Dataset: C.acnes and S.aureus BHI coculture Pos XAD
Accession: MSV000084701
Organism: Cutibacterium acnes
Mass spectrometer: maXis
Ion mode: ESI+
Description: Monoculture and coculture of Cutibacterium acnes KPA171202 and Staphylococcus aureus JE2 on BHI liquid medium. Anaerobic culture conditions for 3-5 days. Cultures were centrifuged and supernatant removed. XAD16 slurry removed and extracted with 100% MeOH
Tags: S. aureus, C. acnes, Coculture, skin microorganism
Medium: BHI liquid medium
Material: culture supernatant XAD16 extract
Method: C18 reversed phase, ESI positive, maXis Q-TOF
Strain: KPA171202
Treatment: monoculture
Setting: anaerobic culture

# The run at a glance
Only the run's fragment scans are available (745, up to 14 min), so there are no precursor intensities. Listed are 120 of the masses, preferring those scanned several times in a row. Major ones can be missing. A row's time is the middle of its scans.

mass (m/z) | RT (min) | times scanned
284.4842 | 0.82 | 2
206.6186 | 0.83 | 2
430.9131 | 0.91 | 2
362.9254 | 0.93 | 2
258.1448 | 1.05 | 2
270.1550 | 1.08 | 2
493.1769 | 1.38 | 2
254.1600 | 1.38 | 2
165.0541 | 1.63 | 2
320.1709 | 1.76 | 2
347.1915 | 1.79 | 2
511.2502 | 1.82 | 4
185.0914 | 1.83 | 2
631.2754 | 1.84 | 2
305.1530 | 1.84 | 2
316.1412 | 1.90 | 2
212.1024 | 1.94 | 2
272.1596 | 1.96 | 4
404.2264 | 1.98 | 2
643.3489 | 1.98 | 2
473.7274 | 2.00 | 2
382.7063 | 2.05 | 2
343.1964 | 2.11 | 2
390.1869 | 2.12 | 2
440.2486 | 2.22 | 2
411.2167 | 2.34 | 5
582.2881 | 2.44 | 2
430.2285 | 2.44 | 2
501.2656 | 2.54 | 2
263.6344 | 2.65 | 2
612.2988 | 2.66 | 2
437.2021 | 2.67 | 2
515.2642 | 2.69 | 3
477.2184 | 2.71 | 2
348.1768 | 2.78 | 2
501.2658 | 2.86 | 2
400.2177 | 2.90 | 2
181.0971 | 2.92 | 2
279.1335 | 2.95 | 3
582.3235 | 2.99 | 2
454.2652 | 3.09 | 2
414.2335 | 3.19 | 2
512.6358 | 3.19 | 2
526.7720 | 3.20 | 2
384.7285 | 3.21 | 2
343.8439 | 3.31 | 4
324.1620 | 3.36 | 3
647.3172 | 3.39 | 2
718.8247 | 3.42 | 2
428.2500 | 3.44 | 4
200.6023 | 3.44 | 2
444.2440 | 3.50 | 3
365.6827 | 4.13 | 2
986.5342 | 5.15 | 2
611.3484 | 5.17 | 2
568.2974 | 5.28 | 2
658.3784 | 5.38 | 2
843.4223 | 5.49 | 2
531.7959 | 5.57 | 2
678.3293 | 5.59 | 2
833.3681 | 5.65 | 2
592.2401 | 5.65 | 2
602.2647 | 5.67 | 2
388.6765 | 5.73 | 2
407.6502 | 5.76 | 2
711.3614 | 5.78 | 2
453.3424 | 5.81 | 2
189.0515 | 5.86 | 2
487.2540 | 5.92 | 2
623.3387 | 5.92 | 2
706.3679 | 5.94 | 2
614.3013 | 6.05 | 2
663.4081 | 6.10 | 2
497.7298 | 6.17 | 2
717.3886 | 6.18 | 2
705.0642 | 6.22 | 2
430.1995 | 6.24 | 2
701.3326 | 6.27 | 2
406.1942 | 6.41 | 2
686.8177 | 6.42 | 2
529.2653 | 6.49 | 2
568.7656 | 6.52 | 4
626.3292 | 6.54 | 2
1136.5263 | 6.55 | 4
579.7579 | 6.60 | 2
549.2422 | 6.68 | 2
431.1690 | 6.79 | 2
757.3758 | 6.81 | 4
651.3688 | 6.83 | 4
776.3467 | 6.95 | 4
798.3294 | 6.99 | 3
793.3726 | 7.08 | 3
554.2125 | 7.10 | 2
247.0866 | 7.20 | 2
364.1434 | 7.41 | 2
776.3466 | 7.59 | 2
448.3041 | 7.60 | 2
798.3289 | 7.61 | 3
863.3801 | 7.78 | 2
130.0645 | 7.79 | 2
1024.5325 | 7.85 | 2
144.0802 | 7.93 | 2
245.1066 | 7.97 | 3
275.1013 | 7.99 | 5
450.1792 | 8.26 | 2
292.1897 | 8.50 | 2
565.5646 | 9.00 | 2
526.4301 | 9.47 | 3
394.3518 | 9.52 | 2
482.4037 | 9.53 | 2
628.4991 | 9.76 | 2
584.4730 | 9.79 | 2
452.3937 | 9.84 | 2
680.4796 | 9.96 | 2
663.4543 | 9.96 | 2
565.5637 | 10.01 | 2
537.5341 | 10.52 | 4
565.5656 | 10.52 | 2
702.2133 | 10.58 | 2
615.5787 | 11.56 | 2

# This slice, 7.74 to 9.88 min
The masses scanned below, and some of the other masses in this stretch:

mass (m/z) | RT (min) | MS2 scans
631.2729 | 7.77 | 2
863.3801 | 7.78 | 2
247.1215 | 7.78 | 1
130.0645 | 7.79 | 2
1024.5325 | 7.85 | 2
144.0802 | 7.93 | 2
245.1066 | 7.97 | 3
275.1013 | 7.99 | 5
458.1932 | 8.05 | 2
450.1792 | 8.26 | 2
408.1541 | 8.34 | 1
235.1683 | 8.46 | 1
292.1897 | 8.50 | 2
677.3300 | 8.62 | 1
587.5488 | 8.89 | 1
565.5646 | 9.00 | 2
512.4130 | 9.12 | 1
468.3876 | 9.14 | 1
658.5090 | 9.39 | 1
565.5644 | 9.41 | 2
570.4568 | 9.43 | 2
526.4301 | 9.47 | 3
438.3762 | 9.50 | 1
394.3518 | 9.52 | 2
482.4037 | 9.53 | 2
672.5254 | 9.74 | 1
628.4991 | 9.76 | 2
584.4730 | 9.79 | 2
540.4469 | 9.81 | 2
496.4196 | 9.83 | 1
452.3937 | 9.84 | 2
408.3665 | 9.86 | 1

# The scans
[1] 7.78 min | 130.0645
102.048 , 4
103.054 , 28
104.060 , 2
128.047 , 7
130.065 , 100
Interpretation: The ion is C9H8N+. A better scan would help confirm this.
Assigned peaks: 103.054 C8H7+ (loss of HCN) | 130.065 C9H8N+ precursor

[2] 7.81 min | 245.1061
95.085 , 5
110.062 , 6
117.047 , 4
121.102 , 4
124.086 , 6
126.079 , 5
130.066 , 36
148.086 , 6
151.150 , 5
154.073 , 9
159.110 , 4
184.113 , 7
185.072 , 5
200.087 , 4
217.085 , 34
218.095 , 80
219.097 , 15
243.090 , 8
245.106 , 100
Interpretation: C17H13N2+; most likely C17H12N2 as [M+H]+. No structure assigned. A better scan would help confirm this.
Assigned peaks: 130.066 C9H8N+ | 218.095 C16H12N+ (loss of HCN) | 245.106 C17H13N2+ precursor

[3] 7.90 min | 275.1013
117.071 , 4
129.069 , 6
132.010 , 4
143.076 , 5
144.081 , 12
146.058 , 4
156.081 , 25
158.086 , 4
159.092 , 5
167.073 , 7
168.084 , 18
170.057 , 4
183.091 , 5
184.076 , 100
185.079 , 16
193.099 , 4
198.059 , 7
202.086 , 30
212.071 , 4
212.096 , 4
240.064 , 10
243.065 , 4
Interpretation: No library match. No confident formula. Small ions: 156.081 C11H10N+, 144.081 C10H10N+, 129.069 C10H9+.

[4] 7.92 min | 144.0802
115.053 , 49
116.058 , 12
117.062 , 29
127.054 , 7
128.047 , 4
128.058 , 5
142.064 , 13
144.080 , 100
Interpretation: The ion is C10H10N+.

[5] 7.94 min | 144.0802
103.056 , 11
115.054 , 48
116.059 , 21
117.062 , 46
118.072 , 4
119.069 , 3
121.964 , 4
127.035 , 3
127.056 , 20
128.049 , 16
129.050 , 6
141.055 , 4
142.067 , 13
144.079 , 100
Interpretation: The ion is C10H10N+. A better scan would help confirm this.

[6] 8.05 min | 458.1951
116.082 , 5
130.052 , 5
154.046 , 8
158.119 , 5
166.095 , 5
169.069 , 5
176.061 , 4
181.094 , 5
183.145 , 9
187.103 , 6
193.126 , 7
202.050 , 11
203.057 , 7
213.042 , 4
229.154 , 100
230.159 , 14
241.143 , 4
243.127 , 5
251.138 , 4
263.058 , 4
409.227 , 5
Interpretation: Ion formula probably C20H32N3O7S+.
Assigned peaks: 116.082 C4H10N3O+ | 193.126 C9H21O2S+ | 202.050 C11H8NO3+ | 213.042 C6H13O6S+ | 229.154 C11H21N2O3+ | 241.143 C13H21O4+ | 251.138 C13H19N2O3+ | 263.058 C10H15O6S+

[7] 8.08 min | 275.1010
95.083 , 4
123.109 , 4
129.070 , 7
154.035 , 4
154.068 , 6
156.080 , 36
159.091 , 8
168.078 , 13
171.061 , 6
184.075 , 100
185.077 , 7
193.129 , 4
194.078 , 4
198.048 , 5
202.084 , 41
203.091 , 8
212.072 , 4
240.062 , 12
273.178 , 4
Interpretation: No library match. Candidate ion formulas, none certain: C14H15N2O4+ 0.45. Small ions: 159.091 C10H11N2+, 156.080 C11H10N+, 129.070 C10H9+.

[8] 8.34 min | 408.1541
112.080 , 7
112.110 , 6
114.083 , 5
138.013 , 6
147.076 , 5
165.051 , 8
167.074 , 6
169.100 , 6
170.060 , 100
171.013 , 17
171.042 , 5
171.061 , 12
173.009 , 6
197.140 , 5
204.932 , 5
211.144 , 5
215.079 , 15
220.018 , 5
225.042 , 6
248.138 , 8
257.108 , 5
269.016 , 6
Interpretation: C22H22N3O5+; most likely C22H21N3O5 as [M+H]+. No structure assigned. A better scan would help confirm this.
Assigned peaks: 147.076 C5H11N2O3+ | 165.051 C4H9N2O5+ | 169.100 C13H13+ | 170.060 C11H8NO+ | 171.042 C11H7O2+ | 215.079 C12H11N2O2+

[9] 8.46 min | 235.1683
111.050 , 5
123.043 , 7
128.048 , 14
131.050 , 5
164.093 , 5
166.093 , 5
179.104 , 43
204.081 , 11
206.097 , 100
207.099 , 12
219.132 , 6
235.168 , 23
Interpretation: Ion formula probably C15H23O2+. Much of the strong signal is not assigned to this ion.

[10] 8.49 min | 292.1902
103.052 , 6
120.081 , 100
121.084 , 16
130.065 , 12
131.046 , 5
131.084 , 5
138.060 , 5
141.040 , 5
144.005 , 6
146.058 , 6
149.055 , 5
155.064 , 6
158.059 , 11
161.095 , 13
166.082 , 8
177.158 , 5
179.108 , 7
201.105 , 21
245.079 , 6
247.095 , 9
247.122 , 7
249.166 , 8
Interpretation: C17H26NO3+; most likely C17H25NO3 as [M+H]+. No structure assigned. Class: Carboxylic acids and derivatives. A better scan would help confirm this.
Assigned peaks: 120.081 C8H10N+ | 130.065 C9H8N+ | 158.059 C10H8NO+ | 161.095 C11H13O+

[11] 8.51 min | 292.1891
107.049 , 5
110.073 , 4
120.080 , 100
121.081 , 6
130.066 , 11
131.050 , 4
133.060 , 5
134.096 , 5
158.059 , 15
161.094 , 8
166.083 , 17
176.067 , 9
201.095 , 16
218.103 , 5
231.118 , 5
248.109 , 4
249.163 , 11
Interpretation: Tentatively Phe-C8:0, CCCCCCCC(=O)NC(Cc1ccccc1)C(=O)O or a related isomer (C17H25NO3, [M+H]+). Class: Carboxylic acids and derivatives. A better scan would help confirm this.
Assigned peaks: 107.049 C7H7O+ | 120.080 C8H10N+ | 131.050 C9H7O+ | 134.096 C9H12N+ | 158.059 C10H8NO+
Candidates for C17H25NO3 [M+H]+, with the chance of each: Phe-C8:0, CCCCCCCC(=O)NC(Cc1ccccc1)C(=O)O: 38% | 2-(5,5-dimethylhexanoylamino)-3-phenylpropanoic acid, CC(C)(C)CCCC(=O)NC(Cc1ccccc1)C(=O)O: 4% | CCCC(C)CCC(=O)NC(Cc1ccccc1)C(=O)O (in silico): 3% | not listed: 55%

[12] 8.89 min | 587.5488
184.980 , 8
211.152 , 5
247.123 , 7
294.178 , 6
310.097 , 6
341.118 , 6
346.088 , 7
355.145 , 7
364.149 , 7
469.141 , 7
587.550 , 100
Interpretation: The ion is C36H72N2NaO2+. Another ion of the same compound would help confirm this.

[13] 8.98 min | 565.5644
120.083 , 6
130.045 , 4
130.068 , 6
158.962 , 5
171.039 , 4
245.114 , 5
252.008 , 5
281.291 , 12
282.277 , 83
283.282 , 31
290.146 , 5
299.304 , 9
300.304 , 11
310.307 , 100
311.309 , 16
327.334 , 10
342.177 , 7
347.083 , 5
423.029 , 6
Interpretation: [M+H]+ of C36H72N2O2; probably N-[2-(hexadecanoylamino)ethyl]octadecanamide, CCCCCCCCCCCCCCCCCC(=O)NCCNC(=O)CCCCCCCCCCCCCCC or a near isomer. Class: Fatty Acyls. A better scan would help confirm this.
Assigned peaks: 282.277 C18H36NO+ | 299.304 C18H39N2O+ | 310.307 C20H40NO+ | 327.334 C20H43N2O+

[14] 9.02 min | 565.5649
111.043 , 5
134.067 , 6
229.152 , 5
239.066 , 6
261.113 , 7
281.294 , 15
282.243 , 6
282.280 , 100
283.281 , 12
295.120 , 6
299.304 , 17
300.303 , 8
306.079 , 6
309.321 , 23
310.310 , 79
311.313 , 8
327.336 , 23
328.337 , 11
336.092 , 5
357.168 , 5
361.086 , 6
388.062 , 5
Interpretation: [M+H]+ of C36H72N2O2; probably N-[2-(hexadecanoylamino)ethyl]octadecanamide, CCCCCCCCCCCCCCCCCC(=O)NCCNC(=O)CCCCCCCCCCCCCCC or a near isomer.
Assigned peaks: 281.294 C18H37N2+ | 282.280 C18H36NO+ | 299.304 C18H39N2O+ | 310.310 C20H40NO+ | 327.336 C20H43N2O+

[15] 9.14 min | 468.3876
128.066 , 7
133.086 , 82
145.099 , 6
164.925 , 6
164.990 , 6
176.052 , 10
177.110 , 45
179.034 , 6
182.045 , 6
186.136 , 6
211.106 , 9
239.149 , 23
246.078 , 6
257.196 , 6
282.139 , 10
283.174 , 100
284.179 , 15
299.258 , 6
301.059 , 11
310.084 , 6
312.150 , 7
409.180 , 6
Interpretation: Ion formula probably C24H54NO7+. A better scan would help confirm this.
Assigned peaks: 283.174 C12H27O7+
Candidates for C24H50O7 [M+NH4]+, with the chance of each: Hexaethylene glycol monododecyl ether, CCCCCCCCCCCCOCCOCCOCCOCCOCCOCCO: 24% | CC(C)CC(C)CC(OCCOCCOCCOCCOCCOCCO)C(C)(C)C: 3% | not listed: 73%

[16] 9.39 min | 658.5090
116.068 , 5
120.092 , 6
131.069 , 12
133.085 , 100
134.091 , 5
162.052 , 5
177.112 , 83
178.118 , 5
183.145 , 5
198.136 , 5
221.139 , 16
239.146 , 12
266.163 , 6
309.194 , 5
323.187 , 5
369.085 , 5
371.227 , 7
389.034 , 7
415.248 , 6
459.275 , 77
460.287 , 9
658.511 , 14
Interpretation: Ion formula probably C33H72NO11+. A better scan would help confirm this.
Assigned peaks: 133.085 C6H13O3+ | 177.112 C8H17O4+ | 221.139 C13H19NO2+• | 371.227 C16H35O9+ | 658.511 C33H72NO11+ precursor
Candidates for C33H68O11 [M+NH4]+, with the chance of each: C13-Alcohol-10-ethoxylate, CCCCCCCCCCCCCOCCOCCOCCOCCOCCOCCOCCOCCOCCOCCO: 19% | not listed: 81%

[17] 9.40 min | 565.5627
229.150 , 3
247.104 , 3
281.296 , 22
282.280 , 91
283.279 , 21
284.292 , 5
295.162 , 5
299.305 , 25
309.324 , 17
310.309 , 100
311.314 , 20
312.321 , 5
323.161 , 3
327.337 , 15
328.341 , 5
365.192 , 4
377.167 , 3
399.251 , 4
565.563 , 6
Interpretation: [M+H]+ of C36H72N2O2; probably N-[2-(hexadecanoylamino)ethyl]octadecanamide, CCCCCCCCCCCCCCCCCC(=O)NCCNC(=O)CCCCCCCCCCCCCCC or a near isomer. Class: Fatty Acyls. A better scan would help confirm this.
Assigned peaks: 284.292 C18H38NO+ | 299.305 C18H39N2O+ | 309.324 C20H41N2+ | 310.309 C20H40NO+ | 327.337 C20H43N2O+ | 565.563 C36H73N2O2+ precursor

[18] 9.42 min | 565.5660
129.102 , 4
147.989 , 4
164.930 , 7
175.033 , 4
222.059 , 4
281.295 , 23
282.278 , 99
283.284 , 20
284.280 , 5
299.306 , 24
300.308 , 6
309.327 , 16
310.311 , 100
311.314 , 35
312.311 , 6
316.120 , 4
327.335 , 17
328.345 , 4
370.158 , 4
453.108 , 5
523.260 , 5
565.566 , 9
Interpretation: The ion is C36H73N2O2+.
Assigned peaks: 281.295 C18H37N2+ | 282.278 C18H36NO+ | 299.306 C18H39N2O+ | 309.327 C20H41N2+ | 327.335 C20H43N2O+ | 565.566 C36H73N2O2+ precursor

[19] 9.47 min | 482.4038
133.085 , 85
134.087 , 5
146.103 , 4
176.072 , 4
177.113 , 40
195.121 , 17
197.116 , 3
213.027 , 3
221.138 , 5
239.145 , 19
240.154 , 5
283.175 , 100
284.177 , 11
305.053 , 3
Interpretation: Ion formula probably C25H56NO7+. This spectrum alone may not be enough to confirm it.
Assigned peaks: 195.121 C8H19O5+ | 283.175 C12H27O7+
Candidates for C25H52O7 [M+NH4]+, with the chance of each: CCCCCCCCCCCCCOCCOCCOCCOCCOCCOCCO: 12% | CCCCCCCCCCCC(C)OCCOCCOCCOCCOCCOCCO (in silico): 5% | not listed: 83%

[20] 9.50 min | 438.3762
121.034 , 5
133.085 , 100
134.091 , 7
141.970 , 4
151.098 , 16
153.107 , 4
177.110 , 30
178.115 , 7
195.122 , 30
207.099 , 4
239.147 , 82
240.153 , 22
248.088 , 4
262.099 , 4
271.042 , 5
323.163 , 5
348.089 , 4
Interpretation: C23H52NO6+; most likely C23H48O6 as [M+NH4]+. No structure assigned. Class: Organooxygen compounds. A better scan would help confirm this.
Assigned peaks: 151.098 C9H13NO+• | 195.122 C8H19O5+ | 239.147 C10H23O6+
Candidates for C23H48O6 [M+NH4]+, with the chance of each: CCCCCCCCCCCC(C)OCCOCCOCCOCCOCCO (in silico): 13% | 2-[2-[2-[2-(2-tridecoxyethoxy)ethoxy]ethoxy]ethoxy]ethanol, CCCCCCCCCCCCCOCCOCCOCCOCCOCCO: 9% | not listed: 78%

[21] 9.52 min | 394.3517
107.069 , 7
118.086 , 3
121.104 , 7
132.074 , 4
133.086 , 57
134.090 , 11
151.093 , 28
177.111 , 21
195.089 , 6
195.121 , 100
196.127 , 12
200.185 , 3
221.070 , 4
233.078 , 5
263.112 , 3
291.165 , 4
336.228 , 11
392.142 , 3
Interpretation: Ion formula probably C21H48NO5+. A better scan would help confirm this.
Assigned peaks: 107.069 C4H11O3+ | 195.121 C8H19O5+
Candidates for C21H44O5 [M+NH4]+, with the chance of each: 2-[2-[2-(2-tridecoxyethoxy)ethoxy]ethoxy]ethanol, CCCCCCCCCCCCCOCCOCCOCCOCCO: 26% | not listed: 74%

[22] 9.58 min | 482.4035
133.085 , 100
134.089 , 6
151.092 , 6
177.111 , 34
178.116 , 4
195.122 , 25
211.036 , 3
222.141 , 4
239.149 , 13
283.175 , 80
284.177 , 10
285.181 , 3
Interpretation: C25H56NO7+; most likely C25H52O7 as [M+NH4]+. No structure assigned. Class: Organooxygen compounds.
Assigned peaks: 195.122 C8H19O5+ | 239.149 C10H23O6+ | 283.175 C12H27O7+
Candidates for C25H52O7 [M+NH4]+, with the chance of each: CCCCCCCCCCCCCOCCOCCOCCOCCOCCOCCO: 24% | CCCCCCCCCCCC(C)OCCOCCOCCOCCOCCOCCO (in silico): 8% | not listed: 68%

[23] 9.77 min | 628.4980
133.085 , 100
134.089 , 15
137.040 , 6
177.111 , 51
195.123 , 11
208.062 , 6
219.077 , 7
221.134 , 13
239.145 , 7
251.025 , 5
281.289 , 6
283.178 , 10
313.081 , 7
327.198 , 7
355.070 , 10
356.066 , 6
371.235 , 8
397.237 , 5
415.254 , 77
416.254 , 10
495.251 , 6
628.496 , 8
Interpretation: C32H70NO10+; most likely C32H66O10 as [M+NH4]+. No structure assigned. Class: Organooxygen compounds.
Assigned peaks: 133.085 C6H13O3+ | 177.111 C8H17O4+ | 195.123 C8H19O5+ | 327.198 C14H31O8+ | 415.254 C18H39O10+ | 628.496 C32H70NO10+ precursor
Candidates for C32H66O10 [M+NH4]+, with the chance of each: CCCCCCCCCCCCCCOCCOCCOCCOCCOCCOCCOCCOCCOCCO: 51% | not listed: 49%

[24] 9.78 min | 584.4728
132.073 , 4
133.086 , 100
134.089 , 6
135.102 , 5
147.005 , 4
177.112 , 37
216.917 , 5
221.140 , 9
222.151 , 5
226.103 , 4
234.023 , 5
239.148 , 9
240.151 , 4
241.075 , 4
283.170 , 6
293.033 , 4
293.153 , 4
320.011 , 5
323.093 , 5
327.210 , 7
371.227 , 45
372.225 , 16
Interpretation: Ion formula probably C30H66NO9+. Class: Organooxygen compounds.
Assigned peaks: 133.086 C6H13O3+ | 177.112 C8H17O4+ | 239.148 C10H23O6+ | 371.227 C16H35O9+
Candidates for C30H62O9 [M+NH4]+, with the chance of each: CCCCCCCCCCCCCCOCCOCCOCCOCCOCCOCCOCCOCCO: 47% | not listed: 53%

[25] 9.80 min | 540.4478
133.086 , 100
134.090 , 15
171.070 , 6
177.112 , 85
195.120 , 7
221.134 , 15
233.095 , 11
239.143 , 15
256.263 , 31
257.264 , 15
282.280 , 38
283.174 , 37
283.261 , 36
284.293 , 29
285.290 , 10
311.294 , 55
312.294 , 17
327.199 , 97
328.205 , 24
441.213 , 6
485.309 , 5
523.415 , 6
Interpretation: Ion formula probably C28H62NO8+.
Assigned peaks: 256.263 C16H34NO+ | 283.174 C12H27O7+ | 283.261 C18H35O2+ | 284.293 C18H38NO+ | 327.199 C14H31O8+ | 523.415 C28H59O8+ (loss of NH3)

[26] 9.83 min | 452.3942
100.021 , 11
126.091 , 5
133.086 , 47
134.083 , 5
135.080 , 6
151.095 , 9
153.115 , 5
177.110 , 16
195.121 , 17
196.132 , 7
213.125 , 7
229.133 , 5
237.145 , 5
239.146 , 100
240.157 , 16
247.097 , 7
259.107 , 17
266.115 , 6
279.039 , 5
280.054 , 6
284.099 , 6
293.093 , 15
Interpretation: C24H54NO6+; most likely C24H50O6 as [M+NH4]+. No structure assigned.
Assigned peaks: 135.080 C9H11O+ | 151.095 C6H15O4+ | 195.121 C8H19O5+ | 196.132 C11H18NO2+ | 239.146 C10H23O6+
Candidates for C24H50O6 [M+NH4]+, with the chance of each: CCCCCCCCCCCCCCOCCOCCOCCOCCOCCO: 13% | CCCCCCCCCCCCC(C)OCCOCCOCCOCCOCCO (in silico): 9% | not listed: 78%

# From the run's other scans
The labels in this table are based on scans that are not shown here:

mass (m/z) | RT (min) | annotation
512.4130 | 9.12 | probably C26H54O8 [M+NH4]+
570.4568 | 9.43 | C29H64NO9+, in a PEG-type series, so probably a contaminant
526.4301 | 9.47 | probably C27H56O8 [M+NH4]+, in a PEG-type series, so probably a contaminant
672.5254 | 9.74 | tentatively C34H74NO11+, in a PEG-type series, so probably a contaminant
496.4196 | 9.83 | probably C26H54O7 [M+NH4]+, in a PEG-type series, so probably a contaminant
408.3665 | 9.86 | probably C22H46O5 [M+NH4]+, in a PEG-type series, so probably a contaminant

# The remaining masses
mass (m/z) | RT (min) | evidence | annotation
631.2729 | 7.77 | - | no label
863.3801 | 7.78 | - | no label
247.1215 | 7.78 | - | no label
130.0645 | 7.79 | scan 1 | probably C9H8N+
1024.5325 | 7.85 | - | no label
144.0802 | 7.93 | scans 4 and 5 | probably C10H10N+
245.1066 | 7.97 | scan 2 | probably C17H12N2 [M+H]+
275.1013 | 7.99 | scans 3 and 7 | no label
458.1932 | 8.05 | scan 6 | tentatively C20H32N3O7S+
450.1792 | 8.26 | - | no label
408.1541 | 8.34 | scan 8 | probably C22H21N3O5 [M+H]+
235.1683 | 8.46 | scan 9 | tentatively C15H23O2+ (the spectrum may be mixed)
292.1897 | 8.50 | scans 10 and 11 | tentatively Phe-C8:0 or an isomer, C17H25NO3 [M+H]+
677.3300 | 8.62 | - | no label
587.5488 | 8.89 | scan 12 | probably C36H72N2NaO2+
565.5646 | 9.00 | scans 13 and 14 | likely N-[2-(hexadecanoylamino)ethyl]octadecanamide or an isomer, C36H72N2O2 [M+H]+, usually a lab contaminant
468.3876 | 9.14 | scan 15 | tentatively C24H54NO7+
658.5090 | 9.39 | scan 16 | tentatively C33H72NO11+
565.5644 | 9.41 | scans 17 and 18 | likely N-[2-(hexadecanoylamino)ethyl]octadecanamide or an isomer, C36H72N2O2 [M+H]+, usually a lab contaminant
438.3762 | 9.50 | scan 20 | probably C23H48O6 [M+NH4]+, in a PEG-type series, so probably a contaminant
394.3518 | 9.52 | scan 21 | tentatively C21H48NO5+, in a PEG-type series, so probably a contaminant
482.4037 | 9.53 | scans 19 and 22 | probably C25H52O7 [M+NH4]+, in a PEG-type series, so probably a contaminant
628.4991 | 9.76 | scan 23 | probably C32H66O10 [M+NH4]+, in a PEG-type series, so probably a contaminant
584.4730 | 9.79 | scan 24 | tentatively C30H66NO9+, in a PEG-type series, so probably a contaminant
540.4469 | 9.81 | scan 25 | tentatively C28H62NO8+, in a PEG-type series, so probably a contaminant
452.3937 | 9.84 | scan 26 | probably C24H50O6 [M+NH4]+, in a PEG-type series, so probably a contaminant